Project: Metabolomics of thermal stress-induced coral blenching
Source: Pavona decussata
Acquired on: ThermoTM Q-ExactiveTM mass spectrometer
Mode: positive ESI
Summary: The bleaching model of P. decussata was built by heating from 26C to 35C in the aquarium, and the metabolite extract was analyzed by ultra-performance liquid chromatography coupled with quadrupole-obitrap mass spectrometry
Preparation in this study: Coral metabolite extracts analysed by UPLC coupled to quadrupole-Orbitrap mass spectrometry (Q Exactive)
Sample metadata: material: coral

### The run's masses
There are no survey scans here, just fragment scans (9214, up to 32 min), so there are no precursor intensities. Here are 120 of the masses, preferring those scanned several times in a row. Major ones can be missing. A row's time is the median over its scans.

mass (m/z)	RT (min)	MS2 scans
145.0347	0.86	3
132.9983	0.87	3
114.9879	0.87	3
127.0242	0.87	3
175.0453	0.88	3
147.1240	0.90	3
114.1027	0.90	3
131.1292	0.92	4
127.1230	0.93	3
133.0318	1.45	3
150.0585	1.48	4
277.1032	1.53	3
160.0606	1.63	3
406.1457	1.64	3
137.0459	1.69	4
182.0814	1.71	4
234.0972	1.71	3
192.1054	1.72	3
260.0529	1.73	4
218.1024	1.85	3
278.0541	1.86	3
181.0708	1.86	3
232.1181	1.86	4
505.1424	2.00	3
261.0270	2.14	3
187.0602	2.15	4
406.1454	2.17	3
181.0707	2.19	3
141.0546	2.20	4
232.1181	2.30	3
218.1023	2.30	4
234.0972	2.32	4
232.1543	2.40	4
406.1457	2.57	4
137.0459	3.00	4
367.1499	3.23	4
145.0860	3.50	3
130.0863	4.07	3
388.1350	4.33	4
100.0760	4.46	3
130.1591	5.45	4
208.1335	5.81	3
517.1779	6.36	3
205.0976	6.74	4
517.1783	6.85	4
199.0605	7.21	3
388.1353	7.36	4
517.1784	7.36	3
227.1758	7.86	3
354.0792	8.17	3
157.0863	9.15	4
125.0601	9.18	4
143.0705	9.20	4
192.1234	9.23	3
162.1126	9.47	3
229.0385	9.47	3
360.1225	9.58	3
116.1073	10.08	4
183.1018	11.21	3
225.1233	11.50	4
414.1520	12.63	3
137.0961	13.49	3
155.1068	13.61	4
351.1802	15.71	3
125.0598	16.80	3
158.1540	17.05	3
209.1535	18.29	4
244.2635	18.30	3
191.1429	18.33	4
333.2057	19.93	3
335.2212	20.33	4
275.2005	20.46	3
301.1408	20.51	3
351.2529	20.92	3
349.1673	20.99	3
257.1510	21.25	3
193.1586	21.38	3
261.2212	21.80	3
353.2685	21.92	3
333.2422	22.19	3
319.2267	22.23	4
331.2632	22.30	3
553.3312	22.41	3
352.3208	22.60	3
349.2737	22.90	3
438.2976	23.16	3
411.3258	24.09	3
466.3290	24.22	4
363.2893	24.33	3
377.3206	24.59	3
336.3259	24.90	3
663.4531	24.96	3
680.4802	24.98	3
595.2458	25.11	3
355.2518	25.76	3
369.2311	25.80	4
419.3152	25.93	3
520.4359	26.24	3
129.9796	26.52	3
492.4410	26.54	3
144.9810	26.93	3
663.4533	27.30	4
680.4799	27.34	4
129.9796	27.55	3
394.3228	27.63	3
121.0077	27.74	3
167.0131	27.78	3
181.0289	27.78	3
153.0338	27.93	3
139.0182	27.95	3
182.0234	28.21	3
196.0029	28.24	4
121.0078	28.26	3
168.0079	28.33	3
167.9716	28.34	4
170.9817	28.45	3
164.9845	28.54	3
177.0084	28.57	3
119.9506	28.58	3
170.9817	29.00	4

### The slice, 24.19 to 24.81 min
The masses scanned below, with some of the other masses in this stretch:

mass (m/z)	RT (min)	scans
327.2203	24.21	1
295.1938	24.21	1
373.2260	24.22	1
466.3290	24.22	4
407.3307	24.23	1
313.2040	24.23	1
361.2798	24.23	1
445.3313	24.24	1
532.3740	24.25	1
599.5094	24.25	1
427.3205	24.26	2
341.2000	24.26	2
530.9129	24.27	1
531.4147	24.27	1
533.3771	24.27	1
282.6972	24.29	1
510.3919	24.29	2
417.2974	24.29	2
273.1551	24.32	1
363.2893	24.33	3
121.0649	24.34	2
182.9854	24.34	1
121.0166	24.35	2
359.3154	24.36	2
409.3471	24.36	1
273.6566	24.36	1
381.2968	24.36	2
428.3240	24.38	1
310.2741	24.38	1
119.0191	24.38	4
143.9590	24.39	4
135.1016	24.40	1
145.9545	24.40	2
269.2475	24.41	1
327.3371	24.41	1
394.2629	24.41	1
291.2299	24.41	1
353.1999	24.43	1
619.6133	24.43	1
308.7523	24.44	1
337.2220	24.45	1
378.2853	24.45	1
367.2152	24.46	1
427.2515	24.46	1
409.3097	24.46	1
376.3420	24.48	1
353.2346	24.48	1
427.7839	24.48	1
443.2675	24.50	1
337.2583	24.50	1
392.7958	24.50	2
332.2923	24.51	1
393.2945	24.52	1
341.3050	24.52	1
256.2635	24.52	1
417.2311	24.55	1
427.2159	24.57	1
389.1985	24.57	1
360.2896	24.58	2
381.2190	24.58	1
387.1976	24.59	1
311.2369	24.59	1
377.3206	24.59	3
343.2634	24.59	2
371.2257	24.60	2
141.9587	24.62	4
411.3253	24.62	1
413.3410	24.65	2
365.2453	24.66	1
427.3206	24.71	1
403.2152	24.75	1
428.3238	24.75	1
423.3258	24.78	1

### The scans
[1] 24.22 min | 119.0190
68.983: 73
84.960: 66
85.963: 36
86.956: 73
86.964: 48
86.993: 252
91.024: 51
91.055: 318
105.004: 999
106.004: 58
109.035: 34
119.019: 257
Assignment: Probably not a sample metabolite as such: magnesium adduct ion, MgC2H7O4+.

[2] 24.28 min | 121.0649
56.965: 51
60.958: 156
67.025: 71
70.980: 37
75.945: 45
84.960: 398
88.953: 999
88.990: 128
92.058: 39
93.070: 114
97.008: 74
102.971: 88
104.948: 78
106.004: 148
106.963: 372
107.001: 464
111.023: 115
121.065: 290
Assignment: Ion formula probably C8H9O+. This spectrum alone may not be enough to confirm it. Much of the strong signal is not assigned to this ion.

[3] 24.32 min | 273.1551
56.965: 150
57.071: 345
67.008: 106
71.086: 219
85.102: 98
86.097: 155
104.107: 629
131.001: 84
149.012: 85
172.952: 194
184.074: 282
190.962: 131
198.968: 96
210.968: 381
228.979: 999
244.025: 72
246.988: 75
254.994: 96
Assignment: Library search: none. Formula: undetermined. By mass alone: 104.107 C5H14NO+, 86.097 C5H12N+, 71.086 C5H11+, 57.071 C4H9+. Commonly read as 104.107 (choline), though other structures fit.

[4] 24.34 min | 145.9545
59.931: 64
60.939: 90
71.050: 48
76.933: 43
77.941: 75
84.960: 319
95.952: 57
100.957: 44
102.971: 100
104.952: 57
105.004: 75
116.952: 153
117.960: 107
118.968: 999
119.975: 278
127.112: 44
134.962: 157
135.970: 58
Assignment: Likely inorganic or metal-containing ion.

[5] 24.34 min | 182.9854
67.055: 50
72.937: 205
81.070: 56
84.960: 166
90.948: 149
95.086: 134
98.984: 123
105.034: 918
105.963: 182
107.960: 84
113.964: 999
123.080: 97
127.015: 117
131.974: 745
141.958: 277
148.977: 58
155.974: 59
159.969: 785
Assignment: Likely inorganic or metal-containing ion.

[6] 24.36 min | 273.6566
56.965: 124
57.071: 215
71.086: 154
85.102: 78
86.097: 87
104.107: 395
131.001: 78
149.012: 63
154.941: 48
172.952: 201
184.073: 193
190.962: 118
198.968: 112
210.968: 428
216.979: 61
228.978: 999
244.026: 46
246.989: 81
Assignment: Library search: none. Formula: undetermined. By mass alone: 71.086 C5H11+, 57.071 C4H9+.

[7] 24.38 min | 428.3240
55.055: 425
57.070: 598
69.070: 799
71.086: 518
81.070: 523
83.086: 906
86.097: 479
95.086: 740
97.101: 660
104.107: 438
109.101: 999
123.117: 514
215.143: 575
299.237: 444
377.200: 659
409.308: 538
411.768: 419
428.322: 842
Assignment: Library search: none. Formula: undetermined. By mass alone: 123.117 C9H15+, 109.101 C8H13+, 104.107 C5H14NO+, 97.101 C7H13+, 95.086 C7H11+, 86.097 C5H12N+, 83.086 C6H11+, 81.070 C6H9+, 71.086 C5H11+, 69.070 C5H9+, 57.070 C4H9+, 55.055 C4H7+. Commonly read as 104.107 (choline), though other structures fit.

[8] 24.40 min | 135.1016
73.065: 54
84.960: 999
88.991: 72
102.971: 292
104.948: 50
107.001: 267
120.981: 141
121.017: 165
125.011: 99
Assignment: Likely formula C6H14O3 ([M+H]+, ion C6H15O3+). Much of the strong signal is not assigned to this ion.

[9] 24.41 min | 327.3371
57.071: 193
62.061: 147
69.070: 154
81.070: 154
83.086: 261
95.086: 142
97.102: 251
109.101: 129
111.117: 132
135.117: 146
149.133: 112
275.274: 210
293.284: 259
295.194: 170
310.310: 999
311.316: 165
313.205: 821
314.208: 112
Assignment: Ion formula probably C20H43N2O+.
Annotated peaks:
310.310 C20H40NO+ loss of NH3
149.133 C11H17+
135.117 C10H15+
111.117 C8H15+
109.101 C8H13+
97.102 C7H13+
95.086 C7H11+
83.086 C6H11+
81.070 C6H9+
69.070 C5H9+
62.061 C2H8NO+
57.071 C4H9+

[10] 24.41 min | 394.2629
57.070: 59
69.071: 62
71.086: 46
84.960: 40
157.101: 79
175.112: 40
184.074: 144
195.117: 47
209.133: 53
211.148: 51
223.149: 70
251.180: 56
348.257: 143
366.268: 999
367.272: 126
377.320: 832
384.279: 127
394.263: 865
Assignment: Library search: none. Formula: undetermined. Losses from the precursor: CO to 366.268. By mass alone: 157.101 C12H13+, 69.071 C5H9+, 57.070 C4H9+.

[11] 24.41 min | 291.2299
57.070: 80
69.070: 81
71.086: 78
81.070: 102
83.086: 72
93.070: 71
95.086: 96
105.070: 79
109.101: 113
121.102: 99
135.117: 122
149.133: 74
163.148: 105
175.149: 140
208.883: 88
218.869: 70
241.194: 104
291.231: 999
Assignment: Ion formula C17H32NaO2+; adduct and structure open. Class: Fatty Acyls. This ion alone may not settle the call.
Annotated peaks:
291.231 C17H32NaO2+ precursor
163.148 C12H19+
149.133 C11H17+
135.117 C10H15+
121.102 C9H13+
109.101 C8H13+
105.070 C8H9+
95.086 C7H11+
93.070 C7H9+
83.086 C6H11+
81.070 C6H9+
71.086 C5H11+
69.070 C5H9+
57.070 C4H9+

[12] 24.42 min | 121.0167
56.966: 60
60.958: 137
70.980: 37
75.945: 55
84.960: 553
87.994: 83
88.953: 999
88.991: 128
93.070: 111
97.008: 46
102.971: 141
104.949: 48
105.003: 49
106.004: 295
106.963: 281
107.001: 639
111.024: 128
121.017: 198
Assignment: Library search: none. Formula: undetermined. Losses from the precursor: CH4O to 88.991.

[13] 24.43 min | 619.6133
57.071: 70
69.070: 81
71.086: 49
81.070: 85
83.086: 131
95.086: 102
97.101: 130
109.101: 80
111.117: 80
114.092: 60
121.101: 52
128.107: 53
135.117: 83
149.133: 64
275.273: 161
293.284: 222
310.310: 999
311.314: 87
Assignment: Ion formula probably C40H79N2O2+. Class: Fatty Acyls.
Annotated peaks:
310.310 C20H40NO+
293.284 C20H37O+
275.273 C20H35+
149.133 C11H17+
135.117 C10H15+
128.107 C7H14NO+
121.101 C9H13+
114.092 C6H12NO+
111.117 C8H15+
109.101 C8H13+
97.101 C7H13+
95.086 C7H11+
83.086 C6H11+
81.070 C6H9+
71.086 C5H11+
69.070 C5H9+
57.071 C4H9+

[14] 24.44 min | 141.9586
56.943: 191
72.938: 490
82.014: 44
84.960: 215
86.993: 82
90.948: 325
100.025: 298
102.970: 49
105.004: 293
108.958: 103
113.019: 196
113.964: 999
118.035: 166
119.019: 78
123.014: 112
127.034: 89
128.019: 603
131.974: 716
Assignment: Probably not a sample metabolite as such: iron adduct ion, FeC3H4NO2+.

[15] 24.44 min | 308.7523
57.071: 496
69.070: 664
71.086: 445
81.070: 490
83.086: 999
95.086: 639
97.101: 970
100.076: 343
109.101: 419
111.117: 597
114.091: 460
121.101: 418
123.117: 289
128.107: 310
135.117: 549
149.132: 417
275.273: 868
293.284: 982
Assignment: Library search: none. Formula: undetermined. By mass alone: 100.076 C5H10NO+, 97.101 C7H13+, 95.086 C7H11+, 83.086 C6H11+, 81.070 C6H9+, 71.086 C5H11+, 69.070 C5H9+, 57.071 C4H9+.

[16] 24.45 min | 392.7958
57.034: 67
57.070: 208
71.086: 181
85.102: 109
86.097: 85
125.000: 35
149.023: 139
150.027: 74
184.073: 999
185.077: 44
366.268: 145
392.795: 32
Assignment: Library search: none. Formula: undetermined. By mass alone: 86.097 C5H12N+, 85.102 C6H13+, 71.086 C5H11+, 57.070 C4H9+, 57.034 C3H5O+.

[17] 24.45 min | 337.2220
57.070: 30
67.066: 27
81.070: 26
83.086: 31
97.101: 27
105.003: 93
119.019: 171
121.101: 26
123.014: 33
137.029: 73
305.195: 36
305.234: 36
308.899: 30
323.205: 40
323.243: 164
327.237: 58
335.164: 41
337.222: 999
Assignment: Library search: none. Formula: undetermined. By mass alone: 121.101 C9H13+, 97.101 C7H13+, 83.086 C6H11+, 81.070 C6H9+, 57.070 C4H9+.

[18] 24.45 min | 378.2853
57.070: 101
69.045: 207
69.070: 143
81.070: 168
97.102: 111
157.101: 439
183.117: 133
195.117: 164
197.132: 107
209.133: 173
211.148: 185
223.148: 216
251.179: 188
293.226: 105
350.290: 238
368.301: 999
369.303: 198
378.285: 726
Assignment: Ion formula probably C19H40NO6+. This spectrum alone may not be enough to confirm it.

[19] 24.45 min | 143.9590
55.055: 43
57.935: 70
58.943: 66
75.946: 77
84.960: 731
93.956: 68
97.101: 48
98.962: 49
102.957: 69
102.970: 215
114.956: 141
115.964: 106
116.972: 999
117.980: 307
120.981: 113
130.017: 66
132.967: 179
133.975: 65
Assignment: Likely inorganic or metal-containing ion.

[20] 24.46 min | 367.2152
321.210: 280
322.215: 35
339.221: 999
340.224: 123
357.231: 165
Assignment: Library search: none. Formula candidates: C17H35O6S+, score 0.30. Losses from the precursor: CO to 339.221, CH2O2 to 321.210.

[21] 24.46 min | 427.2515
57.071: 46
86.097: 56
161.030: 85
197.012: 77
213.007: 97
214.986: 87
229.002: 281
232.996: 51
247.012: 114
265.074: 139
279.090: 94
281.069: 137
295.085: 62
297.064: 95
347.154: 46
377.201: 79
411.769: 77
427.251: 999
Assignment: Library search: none. Formula: undetermined. By mass alone: 86.097 C5H12N+, 57.071 C4H9+.

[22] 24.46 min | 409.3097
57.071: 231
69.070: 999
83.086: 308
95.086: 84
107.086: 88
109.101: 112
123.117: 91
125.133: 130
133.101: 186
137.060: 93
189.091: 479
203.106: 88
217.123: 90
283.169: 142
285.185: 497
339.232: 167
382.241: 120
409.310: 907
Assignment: Likely formula C28H40O2 ([M+H]+, ion C28H41O2+). Class: Steroids and steroid derivatives.
Annotated peaks:
409.310 C28H41O2+ precursor
339.232 C23H31O2+ loss of C5H10
285.185 C19H25O2+
283.169 C19H23O2+
217.123 C14H17O2+
203.106 C13H15O2+
189.091 C12H13O2+
137.060 C8H9O2+
133.101 C10H13+
125.133 C9H17+
123.117 C9H15+
109.101 C8H13+
107.086 C8H11+
95.086 C7H11+
83.086 C6H11+
69.070 C5H9+
57.071 C4H9+
Possible structures for C28H40O2 [M+H]+ (probability):
ganodesterone, CC(C)C(C)C=CC(C)C1CCC2C3=CC(=O)C4=CC(=O)CCC4(C)C3CCC21C 0.14
CC(C)C(C)C=CC(C)C1CCC2C3=C(CCC21C)C1(C)CCC(=O)CC1=CC3=O (in silico) 0.10
not listed 0.76

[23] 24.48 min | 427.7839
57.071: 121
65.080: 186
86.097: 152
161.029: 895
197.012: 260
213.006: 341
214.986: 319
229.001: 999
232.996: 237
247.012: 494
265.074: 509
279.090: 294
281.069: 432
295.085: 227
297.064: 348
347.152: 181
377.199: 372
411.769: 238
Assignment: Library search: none. Formula: undetermined. By mass alone: 86.097 C5H12N+, 57.071 C4H9+.

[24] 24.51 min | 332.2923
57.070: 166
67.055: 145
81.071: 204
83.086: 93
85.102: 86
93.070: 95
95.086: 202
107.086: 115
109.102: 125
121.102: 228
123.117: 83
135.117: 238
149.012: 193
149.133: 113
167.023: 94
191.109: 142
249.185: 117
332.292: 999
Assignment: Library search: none. Formula: undetermined. By mass alone: 123.117 C9H15+, 121.102 C9H13+, 109.102 C8H13+, 107.086 C8H11+, 95.086 C7H11+, 93.070 C7H9+, 85.102 C6H13+, 83.086 C6H11+, 81.071 C6H9+, 67.055 C5H7+, 57.070 C4H9+.

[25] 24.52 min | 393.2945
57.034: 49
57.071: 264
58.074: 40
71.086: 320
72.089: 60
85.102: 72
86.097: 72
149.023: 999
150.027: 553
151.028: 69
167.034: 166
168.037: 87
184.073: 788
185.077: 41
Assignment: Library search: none. Formula: undetermined. By mass alone: 86.097 C5H12N+, 85.102 C6H13+, 71.086 C5H11+, 57.071 C4H9+.

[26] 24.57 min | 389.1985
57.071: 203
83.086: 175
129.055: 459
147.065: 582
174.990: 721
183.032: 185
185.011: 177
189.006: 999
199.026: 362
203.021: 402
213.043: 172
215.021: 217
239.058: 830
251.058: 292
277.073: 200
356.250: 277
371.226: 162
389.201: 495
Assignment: Likely metal adduct ion.

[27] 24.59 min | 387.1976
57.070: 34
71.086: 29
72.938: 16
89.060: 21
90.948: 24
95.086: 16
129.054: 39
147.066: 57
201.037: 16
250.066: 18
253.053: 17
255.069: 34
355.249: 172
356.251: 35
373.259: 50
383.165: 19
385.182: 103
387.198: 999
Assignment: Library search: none. Formula: undetermined. By mass alone: 147.066 C6H11O4+, 95.086 C7H11+, 89.060 C4H9O2+, 71.086 C5H11+, 57.070 C4H9+.

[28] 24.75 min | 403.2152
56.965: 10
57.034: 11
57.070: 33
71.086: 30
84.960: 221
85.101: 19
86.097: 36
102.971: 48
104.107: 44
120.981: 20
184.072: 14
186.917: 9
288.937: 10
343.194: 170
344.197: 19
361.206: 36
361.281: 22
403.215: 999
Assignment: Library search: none. Formula: undetermined. Losses from the precursor: C2H2O to 361.206, C2H4O2 to 343.194. By mass alone: 104.107 C5H14NO+, 86.097 C5H12N+, 85.101 C6H13+, 71.086 C5H11+, 57.070 C4H9+, 57.034 C3H5O+. Commonly read as 104.107 (choline), though other structures fit.

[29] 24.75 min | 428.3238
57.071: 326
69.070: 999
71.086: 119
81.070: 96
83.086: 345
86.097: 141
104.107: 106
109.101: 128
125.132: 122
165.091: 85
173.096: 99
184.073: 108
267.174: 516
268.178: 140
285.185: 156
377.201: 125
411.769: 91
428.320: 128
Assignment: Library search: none. Formula: undetermined. By mass alone: 125.132 C9H17+, 109.101 C8H13+, 104.107 C5H14NO+, 86.097 C5H12N+, 83.086 C6H11+, 81.070 C6H9+, 71.086 C5H11+, 69.070 C5H9+, 57.071 C4H9+.

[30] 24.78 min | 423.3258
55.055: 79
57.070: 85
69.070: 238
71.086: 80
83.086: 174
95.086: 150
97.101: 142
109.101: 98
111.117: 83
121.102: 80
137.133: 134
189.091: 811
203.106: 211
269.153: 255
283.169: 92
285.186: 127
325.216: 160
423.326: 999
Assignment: Likely formula C29H42O2 ([M+H]+, ion C29H43O2+). Class: Steroids and steroid derivatives.
Annotated peaks:
423.326 C29H43O2+ precursor
325.216 C22H29O2+ loss of C7H14
285.186 C19H25O2+
283.169 C19H23O2+
203.106 C13H15O2+
189.091 C12H13O2+
137.133 C10H17+
121.102 C9H13+
111.117 C8H15+
109.101 C8H13+
97.101 C7H13+
95.086 C7H11+
83.086 C6H11+
71.086 C5H11+
69.070 C5H9+
57.070 C4H9+
55.055 C4H7+

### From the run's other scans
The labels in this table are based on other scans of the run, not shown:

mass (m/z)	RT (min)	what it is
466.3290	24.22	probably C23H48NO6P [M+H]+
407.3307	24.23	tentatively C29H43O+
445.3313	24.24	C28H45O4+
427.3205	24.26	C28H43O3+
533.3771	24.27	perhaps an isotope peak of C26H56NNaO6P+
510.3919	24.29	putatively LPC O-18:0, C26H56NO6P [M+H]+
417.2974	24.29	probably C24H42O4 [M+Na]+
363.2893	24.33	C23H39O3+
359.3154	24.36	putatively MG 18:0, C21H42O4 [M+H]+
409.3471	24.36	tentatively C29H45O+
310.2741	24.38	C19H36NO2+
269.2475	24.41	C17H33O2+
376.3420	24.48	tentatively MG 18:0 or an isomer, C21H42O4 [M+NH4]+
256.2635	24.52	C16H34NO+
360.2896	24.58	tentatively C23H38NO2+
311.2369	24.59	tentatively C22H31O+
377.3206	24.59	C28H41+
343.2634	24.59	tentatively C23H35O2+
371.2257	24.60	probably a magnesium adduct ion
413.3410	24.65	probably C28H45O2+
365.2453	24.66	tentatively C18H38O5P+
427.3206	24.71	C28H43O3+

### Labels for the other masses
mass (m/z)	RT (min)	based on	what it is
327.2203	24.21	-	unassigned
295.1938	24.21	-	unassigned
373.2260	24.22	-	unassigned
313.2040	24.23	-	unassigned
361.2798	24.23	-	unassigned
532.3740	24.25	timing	probably [M+Na]+ of the molecule that gives 510.3919 (putatively LPC O-18:0)
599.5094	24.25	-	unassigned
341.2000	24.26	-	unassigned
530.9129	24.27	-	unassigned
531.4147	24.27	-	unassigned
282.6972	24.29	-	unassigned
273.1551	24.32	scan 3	unassigned
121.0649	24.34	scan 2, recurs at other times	tentatively C8H9O+ (the spectrum may be mixed) (perhaps background, or a peak's tail)
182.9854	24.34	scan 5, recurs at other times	probably an inorganic or metal-containing ion (perhaps background, or a peak's tail)
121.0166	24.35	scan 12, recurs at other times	unassigned (perhaps background, or a peak's tail)
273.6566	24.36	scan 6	unassigned
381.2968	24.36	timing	probably [M+Na]+ of the molecule that gives 359.3154 (putatively MG 18:0)
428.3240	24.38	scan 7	unassigned
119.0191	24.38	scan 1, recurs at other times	probably a magnesium adduct ion (perhaps background, or a peak's tail)
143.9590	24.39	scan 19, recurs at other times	probably an inorganic or metal-containing ion (perhaps background, or a peak's tail)
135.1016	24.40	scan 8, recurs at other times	probably C6H14O3 [M+H]+ (the spectrum may be mixed) (perhaps background, or a peak's tail)
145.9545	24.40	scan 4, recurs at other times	probably an inorganic or metal-containing ion (perhaps background, or a peak's tail)
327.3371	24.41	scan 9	tentatively C20H43N2O+
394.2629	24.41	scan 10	unassigned
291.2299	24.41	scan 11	probably C17H32NaO2+
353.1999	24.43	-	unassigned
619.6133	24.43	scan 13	tentatively C40H79N2O2+
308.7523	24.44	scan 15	unassigned
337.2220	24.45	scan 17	unassigned
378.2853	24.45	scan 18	tentatively C19H40NO6+
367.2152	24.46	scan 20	unassigned
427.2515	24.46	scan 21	unassigned
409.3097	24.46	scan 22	probably C28H40O2 [M+H]+
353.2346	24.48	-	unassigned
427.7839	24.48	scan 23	unassigned
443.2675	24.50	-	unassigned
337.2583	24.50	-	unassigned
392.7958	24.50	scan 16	unassigned
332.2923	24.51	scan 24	unassigned
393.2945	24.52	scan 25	unassigned
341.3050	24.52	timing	probably [M+H-H2O]+ of the molecule that gives 376.3420 (tentatively MG 18:0 or an isomer)
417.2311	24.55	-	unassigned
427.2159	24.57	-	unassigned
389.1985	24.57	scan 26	probably a metal adduct ion
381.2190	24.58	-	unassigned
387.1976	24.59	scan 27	unassigned
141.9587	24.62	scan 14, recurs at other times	probably an iron adduct ion (perhaps background, or a peak's tail)
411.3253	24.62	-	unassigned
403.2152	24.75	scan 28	unassigned
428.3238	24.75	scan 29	unassigned
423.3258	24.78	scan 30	probably C29H42O2 [M+H]+

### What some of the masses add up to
- At 24.29 min, 2 masses probably come from one molecule, putatively LPC O-18:0 (C26H56NO6P): 510.3919 [M+H]+ and 532.3740 [M+Na]+.
- At 24.36 min, 2 masses probably come from one molecule, putatively MG 18:0 (C21H42O4): 359.3154 [M+H]+ and 381.2968 [M+Na]+.
- At 24.48 min, 2 masses probably come from one molecule, tentatively MG 18:0 or an isomer (C21H42O4): 376.3420 [M+NH4]+ and 341.3050 [M+H-H2O]+.